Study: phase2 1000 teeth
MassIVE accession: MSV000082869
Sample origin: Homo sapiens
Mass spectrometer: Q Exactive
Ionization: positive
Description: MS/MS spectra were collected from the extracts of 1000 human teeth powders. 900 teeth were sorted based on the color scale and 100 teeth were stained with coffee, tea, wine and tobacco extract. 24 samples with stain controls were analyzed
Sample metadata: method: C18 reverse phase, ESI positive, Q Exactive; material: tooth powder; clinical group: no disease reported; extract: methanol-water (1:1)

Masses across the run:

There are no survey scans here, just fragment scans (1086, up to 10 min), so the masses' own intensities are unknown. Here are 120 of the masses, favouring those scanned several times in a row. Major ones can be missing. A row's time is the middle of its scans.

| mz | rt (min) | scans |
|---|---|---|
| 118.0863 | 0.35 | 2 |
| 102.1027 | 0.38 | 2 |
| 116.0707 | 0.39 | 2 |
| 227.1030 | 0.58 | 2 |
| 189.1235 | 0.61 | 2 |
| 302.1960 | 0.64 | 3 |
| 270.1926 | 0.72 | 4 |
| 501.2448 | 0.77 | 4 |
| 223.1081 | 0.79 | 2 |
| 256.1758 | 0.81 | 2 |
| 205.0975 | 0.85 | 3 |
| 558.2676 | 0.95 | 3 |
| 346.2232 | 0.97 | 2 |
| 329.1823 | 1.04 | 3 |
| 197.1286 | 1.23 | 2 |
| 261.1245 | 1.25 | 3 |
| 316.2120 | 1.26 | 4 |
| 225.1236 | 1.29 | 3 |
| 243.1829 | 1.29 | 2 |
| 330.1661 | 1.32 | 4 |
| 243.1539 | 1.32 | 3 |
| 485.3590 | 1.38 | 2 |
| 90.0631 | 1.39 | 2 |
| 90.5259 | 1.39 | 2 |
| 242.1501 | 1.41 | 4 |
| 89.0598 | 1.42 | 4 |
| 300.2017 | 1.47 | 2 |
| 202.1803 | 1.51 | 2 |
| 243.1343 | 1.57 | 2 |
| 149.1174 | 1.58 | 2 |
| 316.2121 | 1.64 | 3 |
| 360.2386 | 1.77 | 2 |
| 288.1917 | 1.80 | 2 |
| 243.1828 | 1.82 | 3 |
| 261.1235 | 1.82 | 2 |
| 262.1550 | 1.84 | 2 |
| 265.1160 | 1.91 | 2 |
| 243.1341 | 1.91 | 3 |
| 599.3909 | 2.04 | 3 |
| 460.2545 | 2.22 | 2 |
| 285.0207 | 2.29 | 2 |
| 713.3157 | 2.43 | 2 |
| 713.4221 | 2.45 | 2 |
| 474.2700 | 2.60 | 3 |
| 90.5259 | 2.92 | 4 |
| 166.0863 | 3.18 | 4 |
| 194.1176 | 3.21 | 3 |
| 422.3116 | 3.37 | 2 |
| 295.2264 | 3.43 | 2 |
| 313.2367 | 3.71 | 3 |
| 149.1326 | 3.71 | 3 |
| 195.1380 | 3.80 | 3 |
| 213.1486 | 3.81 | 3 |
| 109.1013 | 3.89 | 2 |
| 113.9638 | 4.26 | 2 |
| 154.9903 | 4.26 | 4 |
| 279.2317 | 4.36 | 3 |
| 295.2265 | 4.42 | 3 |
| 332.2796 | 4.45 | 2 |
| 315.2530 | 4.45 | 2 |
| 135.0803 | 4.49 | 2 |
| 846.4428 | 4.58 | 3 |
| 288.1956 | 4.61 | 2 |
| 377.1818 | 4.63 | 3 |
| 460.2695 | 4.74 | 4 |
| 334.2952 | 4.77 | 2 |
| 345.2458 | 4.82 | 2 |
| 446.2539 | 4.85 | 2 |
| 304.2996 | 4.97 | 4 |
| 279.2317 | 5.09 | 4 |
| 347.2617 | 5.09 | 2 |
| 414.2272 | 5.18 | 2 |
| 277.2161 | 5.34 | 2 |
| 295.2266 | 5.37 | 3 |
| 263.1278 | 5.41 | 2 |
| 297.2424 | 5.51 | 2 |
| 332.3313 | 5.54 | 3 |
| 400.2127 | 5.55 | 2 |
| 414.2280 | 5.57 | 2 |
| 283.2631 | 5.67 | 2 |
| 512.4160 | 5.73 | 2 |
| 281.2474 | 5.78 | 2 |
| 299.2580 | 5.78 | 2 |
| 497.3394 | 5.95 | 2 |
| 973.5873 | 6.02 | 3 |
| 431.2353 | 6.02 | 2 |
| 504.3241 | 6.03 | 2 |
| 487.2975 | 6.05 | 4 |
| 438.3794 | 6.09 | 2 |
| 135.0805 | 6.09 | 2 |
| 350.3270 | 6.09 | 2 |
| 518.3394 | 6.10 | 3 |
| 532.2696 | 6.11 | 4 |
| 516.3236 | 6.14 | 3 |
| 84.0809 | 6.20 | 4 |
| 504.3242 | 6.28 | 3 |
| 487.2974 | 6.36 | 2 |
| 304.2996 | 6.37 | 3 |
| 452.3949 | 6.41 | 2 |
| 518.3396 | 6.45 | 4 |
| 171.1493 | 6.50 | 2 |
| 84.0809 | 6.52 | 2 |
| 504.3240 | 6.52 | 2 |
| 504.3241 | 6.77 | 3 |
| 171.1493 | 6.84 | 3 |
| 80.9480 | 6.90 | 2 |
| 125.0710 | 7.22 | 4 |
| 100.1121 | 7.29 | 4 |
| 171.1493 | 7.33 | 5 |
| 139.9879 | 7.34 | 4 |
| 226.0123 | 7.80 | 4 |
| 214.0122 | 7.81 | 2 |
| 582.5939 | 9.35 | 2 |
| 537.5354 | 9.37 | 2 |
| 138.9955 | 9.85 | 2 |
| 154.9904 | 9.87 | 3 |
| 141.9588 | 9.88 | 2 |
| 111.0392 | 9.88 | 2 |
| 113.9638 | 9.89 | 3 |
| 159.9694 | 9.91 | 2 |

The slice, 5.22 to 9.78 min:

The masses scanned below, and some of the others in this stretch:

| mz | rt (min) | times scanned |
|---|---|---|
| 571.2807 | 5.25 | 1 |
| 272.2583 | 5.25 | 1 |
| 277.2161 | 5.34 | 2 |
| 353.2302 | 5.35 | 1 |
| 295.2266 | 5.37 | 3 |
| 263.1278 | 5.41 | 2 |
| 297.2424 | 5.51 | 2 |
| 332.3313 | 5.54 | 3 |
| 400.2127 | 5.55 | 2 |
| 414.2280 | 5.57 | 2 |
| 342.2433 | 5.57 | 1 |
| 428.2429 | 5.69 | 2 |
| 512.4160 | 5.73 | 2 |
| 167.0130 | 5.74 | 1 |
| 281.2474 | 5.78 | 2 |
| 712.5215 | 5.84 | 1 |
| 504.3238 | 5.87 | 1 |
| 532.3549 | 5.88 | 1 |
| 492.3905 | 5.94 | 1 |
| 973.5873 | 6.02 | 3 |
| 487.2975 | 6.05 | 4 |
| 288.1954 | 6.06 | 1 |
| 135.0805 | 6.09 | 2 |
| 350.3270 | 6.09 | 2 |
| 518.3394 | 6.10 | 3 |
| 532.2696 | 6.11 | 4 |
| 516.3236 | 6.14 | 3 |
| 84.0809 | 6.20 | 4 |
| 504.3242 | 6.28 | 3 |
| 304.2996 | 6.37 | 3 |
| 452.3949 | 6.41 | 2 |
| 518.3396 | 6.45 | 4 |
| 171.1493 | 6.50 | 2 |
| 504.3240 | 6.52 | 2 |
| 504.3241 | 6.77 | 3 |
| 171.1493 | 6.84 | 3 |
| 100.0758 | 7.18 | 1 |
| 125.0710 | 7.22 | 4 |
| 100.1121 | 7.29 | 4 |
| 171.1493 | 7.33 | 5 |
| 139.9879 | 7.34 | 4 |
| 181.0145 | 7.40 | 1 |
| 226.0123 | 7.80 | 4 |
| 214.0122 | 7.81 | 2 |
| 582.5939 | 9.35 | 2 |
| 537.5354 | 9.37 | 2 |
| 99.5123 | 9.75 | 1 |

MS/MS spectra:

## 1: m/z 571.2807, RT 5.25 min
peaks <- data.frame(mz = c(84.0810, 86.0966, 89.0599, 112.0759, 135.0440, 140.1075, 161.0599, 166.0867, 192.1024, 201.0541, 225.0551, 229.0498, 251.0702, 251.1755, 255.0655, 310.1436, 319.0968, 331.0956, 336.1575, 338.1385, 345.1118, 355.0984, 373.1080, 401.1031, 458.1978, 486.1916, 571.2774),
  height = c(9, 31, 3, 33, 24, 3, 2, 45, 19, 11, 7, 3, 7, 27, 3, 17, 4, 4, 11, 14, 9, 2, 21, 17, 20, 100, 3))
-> Ion C34H39N2O6+, likely [M+H]+ of C34H38N2O6; structure open. Class: Benzodioxoles.
Chance of each structure for C34H38N2O6 [M+H]+:
- O=C(C1C=CC(c2ccc3c(c2)OCO3)C(C=Cc2ccc3c(c2)OCO3)C1C(=O)N1CCCCC1)N1CCCCC1 0.14
- O=C(C1C=CC(c2ccc3c(c2)OCO3)C(C(=O)N2CCCCC2)C1C=Cc1ccc2c(c1)OCO2)N1CCCCC1 0.05
- O=C(C=CC1C(C(=O)N2CCCCC2)C(C=Cc2ccc3c(c2)OCO3)C1c1ccc2c(c1)OCO2)N1CCCCC1 0.03
- O=C(C=CC1C(C(=O)N2CCCCC2)C=CC(c2ccc3c(c2)OCO3)C1c1ccc2c(c1)OCO2)N1CCCCC1 0.03
- something else 0.75
Annotated peaks:
- 571.2774 precursor
- 486.1916 C29H28NO6+
- 458.1978 C28H28NO5+
- 401.1031 C24H17O6+
- 373.1080 C23H17O5+
- 345.1118 C22H17O4+
- 338.1385 C20H20NO4+
- 336.1575 C18H24O6+•
- 310.1436 C19H20NO3+
- 251.1755 C14H23N2O2+
- 251.0702 C16H11O3+
- 225.0551 C14H9O3+
- 201.0541 C12H9O3+
- 192.1024 C11H14NO2+
- 166.0867 C9H12NO2+
- 135.0440 C8H7O2+
- 112.0759 C6H10NO+
- 86.0966 C5H12N+
- 84.0810 C5H10N+

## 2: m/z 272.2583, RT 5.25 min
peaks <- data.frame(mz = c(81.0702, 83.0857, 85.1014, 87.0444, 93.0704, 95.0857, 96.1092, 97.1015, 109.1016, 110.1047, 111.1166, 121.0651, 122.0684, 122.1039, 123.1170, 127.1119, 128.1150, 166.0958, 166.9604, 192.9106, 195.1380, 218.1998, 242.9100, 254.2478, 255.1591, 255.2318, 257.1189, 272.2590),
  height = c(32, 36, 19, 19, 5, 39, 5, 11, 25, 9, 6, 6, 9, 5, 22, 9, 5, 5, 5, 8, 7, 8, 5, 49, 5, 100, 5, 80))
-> [M+H]+ of C16H33NO2; a weak lead is Myristoyl Ethanolamide, CCCCCCCCCCCCCC(=O)NCCO or something close to it. Class: Organonitrogen compounds.
Annotated peaks:
- 272.2590 precursor
- 255.2318 C16H31O2+
- 254.2478 C16H32NO+
- 127.1119 C8H15O+
- 123.1170 C9H15+
- 111.1166 C8H15+
- 109.1016 C8H13+
- 97.1015 C7H13+
- 95.0857 C7H11+
- 93.0704 C7H9+
- 87.0444 C4H7O2+
- 85.1014 C6H13+
- 83.0857 C6H11+
- 81.0702 C6H9+

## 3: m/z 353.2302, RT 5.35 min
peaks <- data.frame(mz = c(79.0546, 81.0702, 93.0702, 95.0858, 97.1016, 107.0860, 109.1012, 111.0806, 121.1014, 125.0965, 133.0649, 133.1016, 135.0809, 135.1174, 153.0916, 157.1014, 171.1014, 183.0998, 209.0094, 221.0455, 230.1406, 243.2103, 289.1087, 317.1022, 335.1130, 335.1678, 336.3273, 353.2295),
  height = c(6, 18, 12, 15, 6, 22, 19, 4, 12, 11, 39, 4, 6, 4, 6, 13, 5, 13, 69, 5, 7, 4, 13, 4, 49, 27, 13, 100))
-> Best ion formula, uncertain: C18H34NaO5+. This scan alone may not settle the call.
Annotated peaks:
- 353.2295 precursor
- 183.0998 C8H16NaO3+
- 171.1014 C9H15O3+
- 157.1014 C12H13+
- 153.0916 C9H13O2+
- 135.1174 C10H15+
- 135.0809 C9H11O+
- 133.1016 C10H13+
- 133.0649 C9H9O+
- 125.0965 C8H13O+
- 121.1014 C9H13+
- 111.0806 C7H11O+
- 109.1012 C8H13+
- 107.0860 C8H11+
- 97.1016 C7H13+
- 95.0858 C7H11+
- 93.0702 C7H9+
- 81.0702 C6H9+
- 79.0546 C6H7+

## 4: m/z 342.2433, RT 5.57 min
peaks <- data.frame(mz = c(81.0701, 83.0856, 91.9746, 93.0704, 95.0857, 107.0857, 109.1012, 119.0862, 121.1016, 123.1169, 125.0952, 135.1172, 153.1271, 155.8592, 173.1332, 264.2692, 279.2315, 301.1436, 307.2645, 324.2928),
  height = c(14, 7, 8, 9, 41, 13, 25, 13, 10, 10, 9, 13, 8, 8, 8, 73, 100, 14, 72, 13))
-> Best ion formula, uncertain: C22H32NO2+. This scan alone may not settle the call.

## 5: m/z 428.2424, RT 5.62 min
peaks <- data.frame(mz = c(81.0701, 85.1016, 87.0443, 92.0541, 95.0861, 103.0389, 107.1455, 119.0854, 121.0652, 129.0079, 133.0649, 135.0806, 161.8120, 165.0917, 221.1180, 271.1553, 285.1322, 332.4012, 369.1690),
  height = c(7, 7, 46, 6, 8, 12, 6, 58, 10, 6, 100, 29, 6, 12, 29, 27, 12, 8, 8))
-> Best ion formula, uncertain: C25H34NO5+.
Chance of each structure for C25H30O5 [M+NH4]+:
- Sarcotin D, CC(=CCCc1coc(Cc2ccoc2)c1)CCCC(C)C=C1OC(=O)C(C)=C1O 0.19
- something else 0.81
Annotated peaks:
- 369.1690 C22H25O5+
- 271.1553 C14H23O5+
- 221.1180 C13H17O3+
- 165.0917 C10H13O2+
- 135.0806 C9H11O+
- 133.0649 C9H9O+
- 121.0652 C8H9O+
- 119.0854 C9H11+
- 103.0389 C4H7O3+
- 95.0861 C7H11+
- 87.0443 C4H7O2+
- 85.1016 C6H13+
- 81.0701 C6H9+

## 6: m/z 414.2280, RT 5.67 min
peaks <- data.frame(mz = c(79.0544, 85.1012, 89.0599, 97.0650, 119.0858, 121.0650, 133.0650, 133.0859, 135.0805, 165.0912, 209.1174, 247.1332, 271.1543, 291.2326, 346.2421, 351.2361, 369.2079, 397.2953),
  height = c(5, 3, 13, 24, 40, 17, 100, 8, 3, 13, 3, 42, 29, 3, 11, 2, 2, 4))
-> Ion C24H32NO5+, likely [M+NH4]+ of C24H28O5; structure open. Class: Benzene and substituted derivatives.
Annotated peaks:
- 271.1543 C14H23O5+
- 247.1332 C15H19O3+
- 165.0912 C10H13O2+
- 133.0650 C9H9O+
- 121.0650 C8H9O+
- 119.0858 C9H11+
- 97.0650 C6H9O+
- 79.0544 C6H7+

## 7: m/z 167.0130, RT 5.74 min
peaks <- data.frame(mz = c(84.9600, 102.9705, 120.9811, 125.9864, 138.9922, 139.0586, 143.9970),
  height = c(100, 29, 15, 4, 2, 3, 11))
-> Likely inorganic or metal-containing ion.

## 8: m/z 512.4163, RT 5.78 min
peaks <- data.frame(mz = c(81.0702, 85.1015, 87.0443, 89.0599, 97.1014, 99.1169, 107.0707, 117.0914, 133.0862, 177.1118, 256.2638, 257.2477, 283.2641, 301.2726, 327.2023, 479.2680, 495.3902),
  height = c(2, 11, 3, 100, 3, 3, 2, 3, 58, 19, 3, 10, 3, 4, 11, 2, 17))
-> [M+NH4]+ of C26H54O8; a weak lead is Dodecylheptaglycol, CCCCCCCCCCCCOCCOCCOCCOCCOCCOCCOCCO or something close to it. Class: Organooxygen compounds.
Annotated peaks:
- 495.3902 C26H55O8+
- 327.2023 C14H31O8+
- 257.2477 C16H33O2+
- 177.1118 C8H17O4+
- 133.0862 C6H13O3+
- 89.0599 C4H9O2+
- 85.1015 C6H13+

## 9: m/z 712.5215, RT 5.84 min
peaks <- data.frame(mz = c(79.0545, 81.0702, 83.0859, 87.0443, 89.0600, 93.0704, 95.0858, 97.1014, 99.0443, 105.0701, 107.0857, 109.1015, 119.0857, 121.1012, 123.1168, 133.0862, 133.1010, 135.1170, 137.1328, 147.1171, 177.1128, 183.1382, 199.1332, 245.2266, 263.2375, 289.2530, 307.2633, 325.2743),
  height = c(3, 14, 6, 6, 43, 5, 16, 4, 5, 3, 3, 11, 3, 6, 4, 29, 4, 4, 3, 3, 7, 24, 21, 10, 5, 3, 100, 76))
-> Ion C36H74NO12+, likely [M+NH4]+ of C36H70O12; structure open.
Annotated peaks:
- 325.2743 C20H37O3+
- 307.2633 C20H35O2+
- 263.2375 C18H31O+
- 245.2266 C18H29+
- 199.1332 C11H19O3+
- 183.1382 C11H19O2+
- 177.1128 C8H17O4+
- 133.0862 C6H13O3+
- 123.1168 C9H15+
- 121.1012 C9H13+
- 109.1015 C8H13+
- 99.0443 C5H7O2+
- 95.0858 C7H11+
- 93.0704 C7H9+
- 89.0600 C4H9O2+
- 87.0443 C4H7O2+
- 83.0859 C6H11+
- 81.0702 C6H9+

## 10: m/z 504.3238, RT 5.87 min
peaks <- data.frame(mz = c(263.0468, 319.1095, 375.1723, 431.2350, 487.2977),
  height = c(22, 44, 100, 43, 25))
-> [M+NH4]+ of C29H43O4P; best candidate, uncertain: CC(C)(C)c1cc2c(c(C(C)(C)C)c1)OP(=O)(O)Oc1c(cc(C(C)(C)C)cc1C(C)(C)C)C2.
Chance of each structure for C29H43O4P [M+NH4]+:
- CC(C)(C)c1cc2c(c(C(C)(C)C)c1)OP(=O)(O)Oc1c(cc(C(C)(C)C)cc1C(C)(C)C)C2 0.63
- something else 0.37
Annotated peaks:
- 487.2977 C29H44O4P+
- 431.2350 C25H36O4P+
- 375.1723 C21H28O4P+
- 319.1095 C17H20O4P+
- 263.0468 C13H12O4P+

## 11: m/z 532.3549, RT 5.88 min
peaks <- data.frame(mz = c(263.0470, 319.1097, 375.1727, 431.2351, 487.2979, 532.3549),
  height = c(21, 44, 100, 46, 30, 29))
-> Precursor loses C2H7N to 487.2979. Candidate ion formulas, none certain: C31H51NO4P+ 0.37. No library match.

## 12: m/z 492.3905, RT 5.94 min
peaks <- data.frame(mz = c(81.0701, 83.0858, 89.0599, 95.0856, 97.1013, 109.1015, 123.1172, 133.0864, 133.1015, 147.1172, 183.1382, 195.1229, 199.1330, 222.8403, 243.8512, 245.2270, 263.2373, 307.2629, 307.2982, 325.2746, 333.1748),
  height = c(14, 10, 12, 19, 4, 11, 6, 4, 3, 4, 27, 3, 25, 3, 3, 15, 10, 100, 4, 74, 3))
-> Low-mass fragments fit 123.1172 C9H15+, 109.1015 C8H13+, 95.0856 C7H11+, 89.0599 C4H9O2+, 83.0858 C6H11+, 81.0701 C6H9+. No confident formula. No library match.

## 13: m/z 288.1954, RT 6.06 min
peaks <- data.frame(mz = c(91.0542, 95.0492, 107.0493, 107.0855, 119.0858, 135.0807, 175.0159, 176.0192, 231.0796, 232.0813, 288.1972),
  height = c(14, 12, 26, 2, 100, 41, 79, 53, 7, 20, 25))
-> Best ion formula, uncertain: C18H26NO2+.
Annotated peaks:
- 288.1972 precursor
- 135.0807 C9H11O+
- 119.0858 C9H11+
- 107.0493 C7H7O+
- 95.0492 C6H7O+
- 91.0542 C7H7+

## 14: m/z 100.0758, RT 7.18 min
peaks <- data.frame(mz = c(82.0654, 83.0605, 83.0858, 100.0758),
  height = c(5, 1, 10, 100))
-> Ion C5H10NO+, likely [M+H]+ of C5H9NO; structure open.

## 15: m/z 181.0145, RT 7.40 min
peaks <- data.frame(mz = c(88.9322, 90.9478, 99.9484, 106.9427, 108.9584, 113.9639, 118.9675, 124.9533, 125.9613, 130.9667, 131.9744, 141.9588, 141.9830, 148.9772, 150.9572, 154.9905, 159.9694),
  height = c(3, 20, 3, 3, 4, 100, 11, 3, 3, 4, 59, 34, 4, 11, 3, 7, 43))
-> Likely inorganic or metal-containing ion.

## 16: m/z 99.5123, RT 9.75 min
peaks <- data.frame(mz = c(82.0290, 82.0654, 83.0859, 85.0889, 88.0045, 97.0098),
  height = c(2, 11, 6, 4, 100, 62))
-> No confident formula. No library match.

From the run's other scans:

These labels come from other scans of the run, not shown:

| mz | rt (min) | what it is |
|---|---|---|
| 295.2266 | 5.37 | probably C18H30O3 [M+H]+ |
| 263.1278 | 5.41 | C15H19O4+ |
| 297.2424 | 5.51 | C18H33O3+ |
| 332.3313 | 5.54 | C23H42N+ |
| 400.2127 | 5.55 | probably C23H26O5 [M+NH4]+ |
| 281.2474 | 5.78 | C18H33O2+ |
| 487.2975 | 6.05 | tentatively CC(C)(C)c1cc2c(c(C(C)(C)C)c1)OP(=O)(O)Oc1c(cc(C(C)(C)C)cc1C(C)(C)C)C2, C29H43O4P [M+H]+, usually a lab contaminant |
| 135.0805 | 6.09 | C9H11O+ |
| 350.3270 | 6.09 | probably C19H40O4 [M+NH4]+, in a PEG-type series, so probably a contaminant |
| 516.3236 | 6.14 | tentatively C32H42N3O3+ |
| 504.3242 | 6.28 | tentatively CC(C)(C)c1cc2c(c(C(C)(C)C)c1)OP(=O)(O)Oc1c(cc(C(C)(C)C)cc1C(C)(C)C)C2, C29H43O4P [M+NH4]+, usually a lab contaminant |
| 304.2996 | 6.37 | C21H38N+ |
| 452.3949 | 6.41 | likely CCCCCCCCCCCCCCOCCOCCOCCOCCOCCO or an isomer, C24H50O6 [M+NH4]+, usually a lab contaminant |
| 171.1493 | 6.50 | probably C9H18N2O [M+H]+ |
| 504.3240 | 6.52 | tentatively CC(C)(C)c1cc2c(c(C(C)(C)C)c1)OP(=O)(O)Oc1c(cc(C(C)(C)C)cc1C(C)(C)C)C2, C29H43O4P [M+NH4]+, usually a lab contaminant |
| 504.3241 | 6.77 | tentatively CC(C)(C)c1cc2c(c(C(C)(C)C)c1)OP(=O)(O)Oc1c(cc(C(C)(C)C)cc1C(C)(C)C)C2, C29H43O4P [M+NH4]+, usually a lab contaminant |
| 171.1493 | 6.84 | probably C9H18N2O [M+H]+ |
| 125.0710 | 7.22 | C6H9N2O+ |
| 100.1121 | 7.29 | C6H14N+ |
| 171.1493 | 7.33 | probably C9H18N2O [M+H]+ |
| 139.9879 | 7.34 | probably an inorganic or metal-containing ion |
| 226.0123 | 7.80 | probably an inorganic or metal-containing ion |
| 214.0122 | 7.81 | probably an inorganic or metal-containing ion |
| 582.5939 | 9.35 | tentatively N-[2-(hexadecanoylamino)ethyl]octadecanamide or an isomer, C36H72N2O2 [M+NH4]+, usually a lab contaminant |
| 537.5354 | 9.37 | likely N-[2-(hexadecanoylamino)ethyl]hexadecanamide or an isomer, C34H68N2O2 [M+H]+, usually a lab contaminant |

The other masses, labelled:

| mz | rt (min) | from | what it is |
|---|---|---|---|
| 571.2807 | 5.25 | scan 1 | probably C34H38N2O6 [M+H]+ |
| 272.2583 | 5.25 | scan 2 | tentatively Myristoyl Ethanolamide or an isomer, C16H33NO2 [M+H]+ |
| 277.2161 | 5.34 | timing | probably [M+H-H2O]+ of the molecule that gives 295.2266 (C18H30O3) |
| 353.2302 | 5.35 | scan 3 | tentatively C18H34NaO5+ |
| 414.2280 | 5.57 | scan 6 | probably C24H28O5 [M+NH4]+ |
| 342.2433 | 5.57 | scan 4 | tentatively C22H32NO2+ |
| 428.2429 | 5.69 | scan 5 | tentatively C25H34NO5+ |
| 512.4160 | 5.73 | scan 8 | tentatively Dodecylheptaglycol or an isomer, C26H54O8 [M+NH4]+, usually a lab contaminant |
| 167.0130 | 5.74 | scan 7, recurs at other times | probably an inorganic or metal-containing ion (perhaps background, or a peak's tail) |
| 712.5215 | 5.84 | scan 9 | probably C36H70O12 [M+NH4]+ |
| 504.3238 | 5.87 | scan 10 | tentatively CC(C)(C)c1cc2c(c(C(C)(C)C)c1)OP(=O)(O)Oc1c(cc(C(C)(C)C)cc1C(C)(C)C)C2, C29H43O4P [M+NH4]+, usually a lab contaminant |
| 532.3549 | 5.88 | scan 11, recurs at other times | unassigned (perhaps background, or a peak's tail) |
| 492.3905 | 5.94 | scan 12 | unassigned |
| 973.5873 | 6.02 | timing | probably [2M+H]+ of the molecule that gives 487.2975 (C29H43O4P), usually a lab contaminant |
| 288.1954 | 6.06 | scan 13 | tentatively C18H26NO2+ |
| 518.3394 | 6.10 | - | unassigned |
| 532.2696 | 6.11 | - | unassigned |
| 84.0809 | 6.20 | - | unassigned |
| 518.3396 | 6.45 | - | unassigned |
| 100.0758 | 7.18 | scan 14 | probably C5H9NO [M+H]+ |
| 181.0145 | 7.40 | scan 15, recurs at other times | probably an inorganic or metal-containing ion (perhaps background, or a peak's tail) |
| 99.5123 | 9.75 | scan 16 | unassigned |

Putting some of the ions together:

- At 5.37 min, 2 masses probably come from one molecule, C18H30O3: 295.2266 [M+H]+ and 277.2161 [M+H-H2O]+.
- At 6.05 min, 2 masses probably come from one molecule, tentatively CC(C)(C)c1cc2c(c(C(C)(C)C)c1)OP(=O)(O)Oc1c(cc(C(C)(C)C)cc1C(C)(C)C)C2 (C29H43O4P), usually a lab contaminant: 487.2975 [M+H]+ and 973.5873 [2M+H]+.